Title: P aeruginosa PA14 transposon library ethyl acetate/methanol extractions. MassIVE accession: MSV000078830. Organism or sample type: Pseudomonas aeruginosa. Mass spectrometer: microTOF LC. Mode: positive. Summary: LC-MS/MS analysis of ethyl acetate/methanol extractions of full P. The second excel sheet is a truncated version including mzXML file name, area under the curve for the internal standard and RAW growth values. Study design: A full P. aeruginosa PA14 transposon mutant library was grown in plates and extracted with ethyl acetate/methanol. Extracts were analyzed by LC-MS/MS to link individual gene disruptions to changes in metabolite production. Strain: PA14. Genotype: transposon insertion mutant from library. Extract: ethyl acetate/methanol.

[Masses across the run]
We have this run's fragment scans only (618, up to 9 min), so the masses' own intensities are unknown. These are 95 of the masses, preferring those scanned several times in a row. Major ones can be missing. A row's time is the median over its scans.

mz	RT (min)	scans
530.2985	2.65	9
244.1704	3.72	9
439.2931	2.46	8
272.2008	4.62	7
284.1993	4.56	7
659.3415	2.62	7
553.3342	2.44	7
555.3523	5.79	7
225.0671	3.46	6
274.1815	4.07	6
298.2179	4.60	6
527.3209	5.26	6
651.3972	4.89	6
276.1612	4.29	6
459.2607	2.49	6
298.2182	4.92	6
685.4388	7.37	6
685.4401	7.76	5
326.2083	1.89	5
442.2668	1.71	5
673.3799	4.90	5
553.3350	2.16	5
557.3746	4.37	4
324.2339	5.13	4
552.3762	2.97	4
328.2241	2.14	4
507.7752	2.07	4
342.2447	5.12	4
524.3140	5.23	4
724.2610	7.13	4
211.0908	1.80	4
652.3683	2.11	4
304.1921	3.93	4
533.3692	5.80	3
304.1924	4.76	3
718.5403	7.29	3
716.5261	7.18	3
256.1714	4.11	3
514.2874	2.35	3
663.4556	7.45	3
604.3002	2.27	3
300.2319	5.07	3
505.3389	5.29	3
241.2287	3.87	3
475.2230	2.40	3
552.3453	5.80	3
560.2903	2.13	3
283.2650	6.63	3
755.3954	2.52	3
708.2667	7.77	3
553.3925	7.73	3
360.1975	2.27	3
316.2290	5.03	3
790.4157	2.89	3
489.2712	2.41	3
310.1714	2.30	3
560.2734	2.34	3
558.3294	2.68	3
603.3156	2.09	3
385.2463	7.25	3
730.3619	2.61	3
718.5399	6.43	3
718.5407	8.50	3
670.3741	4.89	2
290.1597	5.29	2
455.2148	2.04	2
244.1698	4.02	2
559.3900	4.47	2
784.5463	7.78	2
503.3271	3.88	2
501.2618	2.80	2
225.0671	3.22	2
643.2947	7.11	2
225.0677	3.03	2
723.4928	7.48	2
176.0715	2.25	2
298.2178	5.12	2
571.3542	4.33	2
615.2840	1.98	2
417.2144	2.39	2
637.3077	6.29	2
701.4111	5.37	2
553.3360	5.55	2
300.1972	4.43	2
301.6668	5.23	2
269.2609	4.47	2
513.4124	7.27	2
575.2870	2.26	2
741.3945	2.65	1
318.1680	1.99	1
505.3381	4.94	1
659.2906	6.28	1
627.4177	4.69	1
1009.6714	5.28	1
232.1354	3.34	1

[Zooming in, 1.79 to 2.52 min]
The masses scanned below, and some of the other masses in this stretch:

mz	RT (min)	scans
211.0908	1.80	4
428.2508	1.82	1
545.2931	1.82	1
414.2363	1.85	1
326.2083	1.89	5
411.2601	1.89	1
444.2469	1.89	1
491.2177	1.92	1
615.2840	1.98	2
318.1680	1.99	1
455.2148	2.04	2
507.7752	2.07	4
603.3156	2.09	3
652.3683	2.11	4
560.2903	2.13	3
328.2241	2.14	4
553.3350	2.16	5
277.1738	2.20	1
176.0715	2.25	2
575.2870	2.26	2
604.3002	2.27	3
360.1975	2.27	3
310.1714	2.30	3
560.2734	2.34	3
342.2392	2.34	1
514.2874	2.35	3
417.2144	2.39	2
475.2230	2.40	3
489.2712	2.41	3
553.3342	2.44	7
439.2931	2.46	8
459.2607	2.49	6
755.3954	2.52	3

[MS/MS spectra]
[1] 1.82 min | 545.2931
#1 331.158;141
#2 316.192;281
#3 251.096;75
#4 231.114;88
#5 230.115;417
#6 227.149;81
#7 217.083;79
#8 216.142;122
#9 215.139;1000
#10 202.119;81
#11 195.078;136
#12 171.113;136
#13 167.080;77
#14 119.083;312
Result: C23H41N6O9+; most likely C23H40N6O9 as [M+H]+. No structure assigned. This scan alone may not settle the call.
Fragment ions:
- m/z 316.192 C19H26NO3+
- m/z 215.139 C10H19N2O3+
- m/z 202.119 C8H16N3O3+
- m/z 171.113 C8H15N2O2+
- m/z 119.083 C4H11N2O2+
Ranked candidates for C23H40N6O9 [M+H]+:
- 0.18 CC(C)C(NC(=O)C1CCCN1C(=O)C(NC(=O)C(CCC(N)=O)NC(=O)C(N)C(C)O)C(C)O)C(=O)O (in silico)
- 0.82 other

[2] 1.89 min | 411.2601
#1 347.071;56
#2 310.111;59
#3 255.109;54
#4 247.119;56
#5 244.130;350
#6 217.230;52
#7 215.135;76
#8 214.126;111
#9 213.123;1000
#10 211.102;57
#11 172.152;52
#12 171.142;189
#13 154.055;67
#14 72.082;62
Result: [M+H]+ of C20H34N4O5; a weak lead is CC(C)C(N)C(=O)NC(C(=O)N1CCCC1C(=O)N1CCCC1C(=O)O)C(C)C or something close to it. This scan alone may not settle the call.
Fragment ions:
- m/z 255.109 C10H15N4O4+
- m/z 244.130 C10H18N3O4+
- m/z 213.123 C10H17N2O3+
- m/z 211.102 C5H15N4O5+
- m/z 72.082 C4H10N+

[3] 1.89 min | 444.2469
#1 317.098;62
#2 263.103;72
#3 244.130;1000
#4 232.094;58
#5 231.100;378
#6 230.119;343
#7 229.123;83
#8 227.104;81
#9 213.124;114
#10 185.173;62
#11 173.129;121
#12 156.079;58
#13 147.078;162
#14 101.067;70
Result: C19H34N5O7+; most likely C19H33N5O7 as [M+H]+. No structure assigned. This scan alone may not settle the call.
Fragment ions:
- m/z 244.130 C10H18N3O4+
- m/z 230.119 C14H16NO2+
- m/z 229.123 C15H17O2+
- m/z 227.104 C10H15N2O4+
- m/z 213.124 C10H17N2O3+
- m/z 173.129 C8H17N2O2+
- m/z 147.078 C5H11N2O3+
Ranked candidates for C19H33N5O7 [M+H]+:
- 0.06 CC(C)C(NC(=O)C(N)C(C)O)C(=O)N1CCCC1C(=O)NC(CCC(N)=O)C(=O)O (in silico)
- 0.04 CCC(C)C(NC(=O)C(N)CO)C(=O)N1CCCC1C(=O)NC(CCC(N)=O)C(=O)O (in silico)
- 0.90 other

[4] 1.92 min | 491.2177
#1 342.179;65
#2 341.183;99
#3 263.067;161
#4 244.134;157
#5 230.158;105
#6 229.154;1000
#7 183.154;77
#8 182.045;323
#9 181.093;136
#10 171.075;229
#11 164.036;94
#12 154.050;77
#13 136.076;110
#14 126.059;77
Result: Ion formula probably C20H35N4O8S+.
Fragment ions:
- m/z 342.179 C19H24N3O3+
- m/z 229.154 C11H21N2O3+
- m/z 182.045 C8H8NO4+
- m/z 181.093 C4H13N4O4+
- m/z 171.075 C7H11N2O3+
- m/z 154.050 C7H8NO3+
- m/z 136.076 C8H10NO+
Ranked candidates for C20H34N4O8S [M+H]+:
- 0.13 CC(C)CC(NC(=O)C1CCCN1C(=O)C(CC(=O)O)NC(=O)C(N)CCS(C)=O)C(=O)O (in silico)
- 0.87 other

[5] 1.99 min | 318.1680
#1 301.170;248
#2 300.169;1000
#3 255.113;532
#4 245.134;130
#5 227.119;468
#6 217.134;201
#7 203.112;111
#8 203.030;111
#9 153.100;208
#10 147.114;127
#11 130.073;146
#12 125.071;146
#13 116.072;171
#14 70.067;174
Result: Ion formula probably C18H24NO4+. This scan alone may not settle the call. Some main peaks are unassigned, so the spectrum may be mixed.

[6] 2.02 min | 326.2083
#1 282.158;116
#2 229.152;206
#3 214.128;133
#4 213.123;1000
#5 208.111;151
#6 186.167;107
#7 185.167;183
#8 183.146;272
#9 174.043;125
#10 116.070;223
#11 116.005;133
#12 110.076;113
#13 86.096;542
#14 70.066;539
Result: C16H28N3O4+; most likely C16H27N3O4 as [M+H]+. No structure assigned.
Fragment ions:
- m/z 229.152 C11H21N2O3+
- m/z 213.123 C10H17N2O3+
- m/z 208.111 C15H14N+
- m/z 116.070 C5H10NO2+
- m/z 86.096 C5H12N+
- m/z 70.066 C4H8N+
Ranked candidates for C16H27N3O4 [M+H]+:
- 0.31 Ile-Pro-Pro, CCC(C)C(N)C(=O)N1CCCC1C(=O)N1CCCC1C(=O)O
- 0.29 Leu-Pro-Pro, CC(C)CC(N)C(=O)N1CCCC1C(=O)N1CCCC1C(=O)O
- 0.03 Pro-Ile-Pro, CCC(C)C(NC(=O)C1CCCN1)C(=O)N1CCCC1C(=O)O
- 0.37 other

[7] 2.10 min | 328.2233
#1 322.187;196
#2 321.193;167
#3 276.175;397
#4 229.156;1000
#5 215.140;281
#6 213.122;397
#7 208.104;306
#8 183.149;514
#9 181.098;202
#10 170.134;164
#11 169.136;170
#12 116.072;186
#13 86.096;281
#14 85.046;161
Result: Ion formula probably C16H30N3O4+.
Fragment ions:
- m/z 229.156 C11H21N2O3+
- m/z 215.140 C10H19N2O3+
- m/z 213.122 C10H17N2O3+
- m/z 183.149 C10H19N2O+
- m/z 181.098 C9H13N2O2+
- m/z 116.072 C5H10NO2+
- m/z 86.096 C5H12N+
Ranked candidates for C16H29N3O4 [M+H]+:
- 0.19 CCC(C)C(NC(=O)C1CCCN1C(=O)C(N)C(C)C)C(=O)O
- 0.11 Ile-Pro-Val, CCC(C)C(N)C(=O)N1CCCC1C(=O)NC(C(=O)O)C(C)C
- 0.06 Diprotin B, CC(C)CC(NC(=O)C1CCCN1C(=O)C(N)C(C)C)C(=O)O
- 0.04 Leu-Pro-Val, CC(C)CC(N)C(=O)N1CCCC1C(=O)NC(C(=O)O)C(C)C
- 0.60 other

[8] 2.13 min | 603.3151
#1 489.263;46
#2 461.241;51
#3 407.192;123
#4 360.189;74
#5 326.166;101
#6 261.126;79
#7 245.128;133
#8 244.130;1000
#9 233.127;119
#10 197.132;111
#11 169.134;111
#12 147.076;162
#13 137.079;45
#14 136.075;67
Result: Likely CC(C)C(N)C(=O)N1CCCC1C(=O)NC(Cc1ccc(O)cc1)C(=O)N1CCCC1C(=O)NC(CCC(N)=O)C(=O)O or a close isomer (C29H42N6O8, [M+H]+). Class: Polypeptides.
Fragment ions:
- m/z 245.128 C14H17N2O2+
- m/z 244.130 C10H18N3O4+
- m/z 197.132 C15H17+
- m/z 169.134 C9H17N2O+
- m/z 147.076 C5H11N2O3+
- m/z 136.075 C8H10NO+

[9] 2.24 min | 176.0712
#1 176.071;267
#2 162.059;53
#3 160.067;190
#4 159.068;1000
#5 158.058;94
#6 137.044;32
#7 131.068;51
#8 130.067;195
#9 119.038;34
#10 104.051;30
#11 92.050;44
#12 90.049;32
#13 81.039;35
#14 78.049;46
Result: Probably not a sample metabolite as such: calcium adduct ion, CaC7H15NNa+.

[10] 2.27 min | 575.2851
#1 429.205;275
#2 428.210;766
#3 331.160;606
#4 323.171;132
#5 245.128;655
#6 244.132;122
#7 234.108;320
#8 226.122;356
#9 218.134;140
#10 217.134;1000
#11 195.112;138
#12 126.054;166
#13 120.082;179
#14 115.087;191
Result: Ion formula probably C27H39N6O8+. This scan alone may not settle the call.
Fragment ions:
- m/z 245.128 C14H17N2O2+
- m/z 234.108 C8H16N3O5+
- m/z 226.122 C15H16NO+
- m/z 217.134 C13H17N2O+
- m/z 195.112 C10H15N2O2+
- m/z 126.054 C6H8NO2+
- m/z 120.082 C8H10N+
- m/z 115.087 C5H11N2O+
Ranked candidates for C27H38N6O8 [M+H]+:
- 0.48 NC(=O)CCC(NC(=O)C1CCCN1C(=O)C1CCCN1C(=O)C(N)Cc1ccccc1)C(=O)NC(CO)C(=O)O
- 0.52 other

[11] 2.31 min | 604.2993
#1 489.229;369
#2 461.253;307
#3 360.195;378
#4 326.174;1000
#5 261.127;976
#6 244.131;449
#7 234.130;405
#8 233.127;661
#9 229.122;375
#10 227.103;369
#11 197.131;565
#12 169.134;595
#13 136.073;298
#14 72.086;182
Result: C29H42N5O9+; most likely C29H41N5O9 as [M+H]+. No structure assigned.
Fragment ions:
- m/z 489.229 C24H33N4O7+
- m/z 261.127 C19H17O+
- m/z 234.130 C17H16N+
- m/z 229.122 C15H17O2+
- m/z 227.103 C10H15N2O4+
- m/z 197.131 C15H17+
- m/z 169.134 C9H17N2O+
- m/z 136.073 C3H10N3O3+
Ranked candidates for C29H41N5O9 [M+H]+:
- 0.38 beta-casochemotide-1, CC(C)C(NC(=O)C1CCCN1C(=O)C(N)Cc1ccc(O)cc1)C(=O)NC(CCC(=O)O)C(=O)N1CCCC1C(=O)O
- 0.62 other

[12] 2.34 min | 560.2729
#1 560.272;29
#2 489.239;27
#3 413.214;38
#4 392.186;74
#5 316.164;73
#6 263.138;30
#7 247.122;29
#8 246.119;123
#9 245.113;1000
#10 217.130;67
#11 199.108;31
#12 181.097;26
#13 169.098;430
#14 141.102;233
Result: Likely CC(N)C(=O)N1CCCC1C(=O)NC(Cc1ccccc1)C(=O)N1CCCC1C(=O)NC(CCC(=O)O)C(=O)O or a close isomer (C27H37N5O8, [M+H]+). Class: Polypeptides.
Fragment ions:
- m/z 560.272 precursor
- m/z 245.113 C10H17N2O5+
- m/z 217.130 C8H17N4O3+
- m/z 169.098 C8H13N2O2+
- m/z 141.102 C7H13N2O+

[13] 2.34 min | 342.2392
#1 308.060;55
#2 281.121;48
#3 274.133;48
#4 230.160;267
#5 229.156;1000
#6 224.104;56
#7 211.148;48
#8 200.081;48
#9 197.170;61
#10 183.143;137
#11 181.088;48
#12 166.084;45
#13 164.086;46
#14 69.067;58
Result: Likely diprotin A, CCC(C)C(N)C(=O)N1CCCC1C(=O)NC(C(=O)O)C(C)CC or a close isomer (C17H31N3O4, [M+H]+).
Fragment ions:
- m/z 211.148 C16H19+
- m/z 166.084 C9H12NO2+
Ranked candidates for C17H31N3O4 [M+H]+:
- 0.38 diprotin A, CCC(C)C(N)C(=O)N1CCCC1C(=O)NC(C(=O)O)C(C)CC
- 0.06 Ile-Pro-Leu, CCC(C)C(N)C(=O)N1CCCC1C(=O)NC(CC(C)C)C(=O)O
- 0.05 Leu-Pro-Ile, CCC(C)C(NC(=O)C1CCCN1C(=O)C(N)CC(C)C)C(=O)O
- 0.51 other

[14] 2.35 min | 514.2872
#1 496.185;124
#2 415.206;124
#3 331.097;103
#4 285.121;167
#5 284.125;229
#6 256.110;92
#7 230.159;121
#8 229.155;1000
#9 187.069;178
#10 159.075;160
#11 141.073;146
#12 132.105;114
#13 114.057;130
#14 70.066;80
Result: C23H40N5O8+; most likely C23H39N5O8 as [M+H]+. No structure assigned. This scan alone may not settle the call.
Fragment ions:
- m/z 415.206 C19H31N2O8+
- m/z 285.121 C11H17N4O5+
- m/z 284.125 C12H18N3O5+
- m/z 229.155 C11H21N2O3+
- m/z 70.066 C4H8N+

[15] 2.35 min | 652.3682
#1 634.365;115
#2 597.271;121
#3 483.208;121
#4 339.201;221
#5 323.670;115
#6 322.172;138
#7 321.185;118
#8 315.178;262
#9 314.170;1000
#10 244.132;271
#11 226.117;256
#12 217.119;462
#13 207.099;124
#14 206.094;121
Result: C30H50N7O9+; most likely C30H49N7O9 as [M+H]+. No structure assigned. This scan alone may not settle the call.
Fragment ions:
- m/z 483.208 C21H31N4O9+
- m/z 226.117 C10H16N3O3+
Ranked candidates for C30H49N7O9 [M+H]+:
- 0.11 CC(C)CC(NC(=O)C1CCCN1C(=O)C(N)CCC(N)=O)C(=O)N1CCCC1C(=O)N1CCCC1C(=O)NC(C(=O)O)C(C)O (in silico)
- 0.89 other

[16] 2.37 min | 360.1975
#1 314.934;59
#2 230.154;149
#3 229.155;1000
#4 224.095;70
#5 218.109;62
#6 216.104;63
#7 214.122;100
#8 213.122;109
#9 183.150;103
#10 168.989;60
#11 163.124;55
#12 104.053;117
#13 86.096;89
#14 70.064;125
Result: Ion formula probably C16H30N3O4S+.
Fragment ions:
- m/z 230.154 C15H20NO+
- m/z 229.155 C11H21N2O3+
- m/z 224.095 C8H18NO4S+
- m/z 214.122 C14H16NO+
- m/z 213.122 C10H17N2O3+
- m/z 183.150 C10H19N2O+
- m/z 163.124 C10H15N2+
- m/z 104.053 C4H10NS+
- m/z 86.096 C5H12N+
- m/z 70.064 C4H8N+
Ranked candidates for C16H29N3O4S [M+H]+:
- 0.36 Met-Pro-Ile, CCC(C)C(NC(=O)C1CCCN1C(=O)C(N)CCSC)C(=O)O
- 0.06 CSCCC(N)C(=O)N1CCC(C(=O)NC(C(=O)O)C(C)C)CC1
- 0.04 Met-Pro-Leu, CSCCC(N)C(=O)N1CCCC1C(=O)NC(CC(C)C)C(=O)O
- 0.54 other

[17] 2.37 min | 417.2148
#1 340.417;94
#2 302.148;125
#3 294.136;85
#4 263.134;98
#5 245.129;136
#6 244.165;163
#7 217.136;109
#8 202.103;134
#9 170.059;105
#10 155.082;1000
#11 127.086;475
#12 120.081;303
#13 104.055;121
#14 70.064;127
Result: C21H29N4O5+; most likely C21H28N4O5 as [M+H]+. No structure assigned. This scan alone may not settle the call.
Fragment ions:
- m/z 302.148 C16H20N3O3+
- m/z 263.134 C9H19N4O5+
- m/z 245.129 C14H17N2O2+
- m/z 244.165 C11H22N3O3+
- m/z 170.059 C11H8NO+
- m/z 155.082 C7H11N2O2+
- m/z 127.086 C6H11N2O+
- m/z 120.081 C8H10N+
- m/z 70.064 C4H8N+
Ranked candidates for C21H28N4O5 [M+H]+:
- 0.08 NC(Cc1ccccc1)C(=O)N1CCCC1C(=O)NCC(=O)N1CCCC1C(=O)O
- 0.04 O=C(CNC(=O)C1CCCN1)NC(Cc1ccccc1)C(=O)N1CCCC1C(=O)O (in silico)
- 0.03 NCC(=O)N1CCCC1C(=O)NC(Cc1ccccc1)C(=O)N1CCCC1C(=O)O (in silico)
- 0.85 other

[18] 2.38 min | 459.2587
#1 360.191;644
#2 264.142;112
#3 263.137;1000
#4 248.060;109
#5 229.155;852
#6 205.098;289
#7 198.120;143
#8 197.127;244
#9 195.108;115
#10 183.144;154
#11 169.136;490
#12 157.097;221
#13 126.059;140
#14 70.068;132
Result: Ion formula probably C24H35N4O5+. This scan alone may not settle the call.
Fragment ions:
- m/z 360.191 C19H26N3O4+
- m/z 229.155 C11H21N2O3+
- m/z 205.098 C11H13N2O2+
- m/z 197.127 C10H17N2O2+
- m/z 195.108 C5H15N4O4+
- m/z 157.097 C7H13N2O2+
Ranked candidates for C24H34N4O5 [M+H]+:
- 0.08 CC(C)C(N)C(=O)N1CCCC1C(=O)N1CCCC1C(=O)NC(Cc1ccccc1)C(=O)O (in silico)
- 0.05 CC(C)C(N)C(=O)N1CCCC1C(=O)NC(Cc1ccccc1)C(=O)N1CCCC1C(=O)O (in silico)
- 0.87 other

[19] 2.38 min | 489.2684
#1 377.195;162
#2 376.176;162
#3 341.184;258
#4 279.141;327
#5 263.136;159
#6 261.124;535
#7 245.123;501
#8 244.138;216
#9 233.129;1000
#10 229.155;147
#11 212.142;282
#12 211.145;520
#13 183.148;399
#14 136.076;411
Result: [M+H]+ of C25H36N4O6; a weak lead is CC(C)CC(N)C(=O)N1CCCC1C(=O)NC(Cc1ccc(O)cc1)C(=O)N1CCCC1C(=O)O or something close to it. This scan alone may not settle the call.
Fragment ions:
- m/z 376.176 C20H26NO6+
- m/z 279.141 C19H19O2+
- m/z 261.124 C14H17N2O3+
- m/z 245.123 C9H17N4O4+
- m/z 233.129 C13H17N2O2+
- m/z 229.155 C11H21N2O3+
- m/z 211.145 C11H19N2O2+
- m/z 183.148 C10H19N2O+
- m/z 136.076 C8H10NO+
Ranked candidates for C25H36N4O6 [M+H]+:
- 0.27 CC(C)CC(N)C(=O)N1CCCC1C(=O)NC(Cc1ccc(O)cc1)C(=O)N1CCCC1C(=O)O
- 0.04 CCC(C)C(N)C(=O)N1CCCC1C(=O)NC(Cc1ccc(O)cc1)C(=O)N1CCCC1C(=O)O (in silico)
- 0.69 other

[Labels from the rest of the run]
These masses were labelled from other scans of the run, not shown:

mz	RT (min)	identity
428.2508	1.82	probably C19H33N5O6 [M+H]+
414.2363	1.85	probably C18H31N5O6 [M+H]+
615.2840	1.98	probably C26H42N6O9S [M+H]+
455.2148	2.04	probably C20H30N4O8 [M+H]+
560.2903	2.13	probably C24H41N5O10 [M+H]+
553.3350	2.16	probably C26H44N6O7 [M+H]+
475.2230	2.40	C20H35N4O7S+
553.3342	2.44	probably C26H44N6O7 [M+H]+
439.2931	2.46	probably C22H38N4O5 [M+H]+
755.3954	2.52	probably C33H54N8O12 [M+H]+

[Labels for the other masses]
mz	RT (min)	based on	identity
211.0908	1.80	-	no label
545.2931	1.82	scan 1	probably C23H40N6O9 [M+H]+
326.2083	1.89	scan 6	probably C16H27N3O4 [M+H]+
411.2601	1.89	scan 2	tentatively CC(C)C(N)C(=O)NC(C(=O)N1CCCC1C(=O)N1CCCC1C(=O)O)C(C)C or an isomer, C20H34N4O5 [M+H]+
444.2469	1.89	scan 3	probably C19H33N5O7 [M+H]+
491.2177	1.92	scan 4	tentatively C20H35N4O8S+
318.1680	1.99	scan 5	tentatively C18H24NO4+ (the spectrum may be mixed)
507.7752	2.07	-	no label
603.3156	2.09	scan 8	likely CC(C)C(N)C(=O)N1CCCC1C(=O)NC(Cc1ccc(O)cc1)C(=O)N1CCCC1C(=O)NC(CCC(N)=O)C(=O)O or an isomer, C29H42N6O8 [M+H]+
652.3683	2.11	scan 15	probably C30H49N7O9 [M+H]+
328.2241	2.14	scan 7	tentatively C16H30N3O4+
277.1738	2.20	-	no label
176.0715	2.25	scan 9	probably a calcium adduct ion
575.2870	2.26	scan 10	tentatively C27H39N6O8+
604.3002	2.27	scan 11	probably C29H41N5O9 [M+H]+
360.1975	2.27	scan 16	tentatively C16H30N3O4S+
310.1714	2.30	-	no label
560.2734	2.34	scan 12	likely CC(N)C(=O)N1CCCC1C(=O)NC(Cc1ccccc1)C(=O)N1CCCC1C(=O)NC(CCC(=O)O)C(=O)O or an isomer, C27H37N5O8 [M+H]+
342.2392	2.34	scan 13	likely diprotin A or an isomer, C17H31N3O4 [M+H]+
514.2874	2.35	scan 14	probably C23H39N5O8 [M+H]+
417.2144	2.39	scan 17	probably C21H28N4O5 [M+H]+
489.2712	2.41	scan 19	tentatively CC(C)CC(N)C(=O)N1CCCC1C(=O)NC(Cc1ccc(O)cc1)C(=O)N1CCCC1C(=O)O or an isomer, C25H36N4O6 [M+H]+
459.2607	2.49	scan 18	tentatively C24H35N4O5+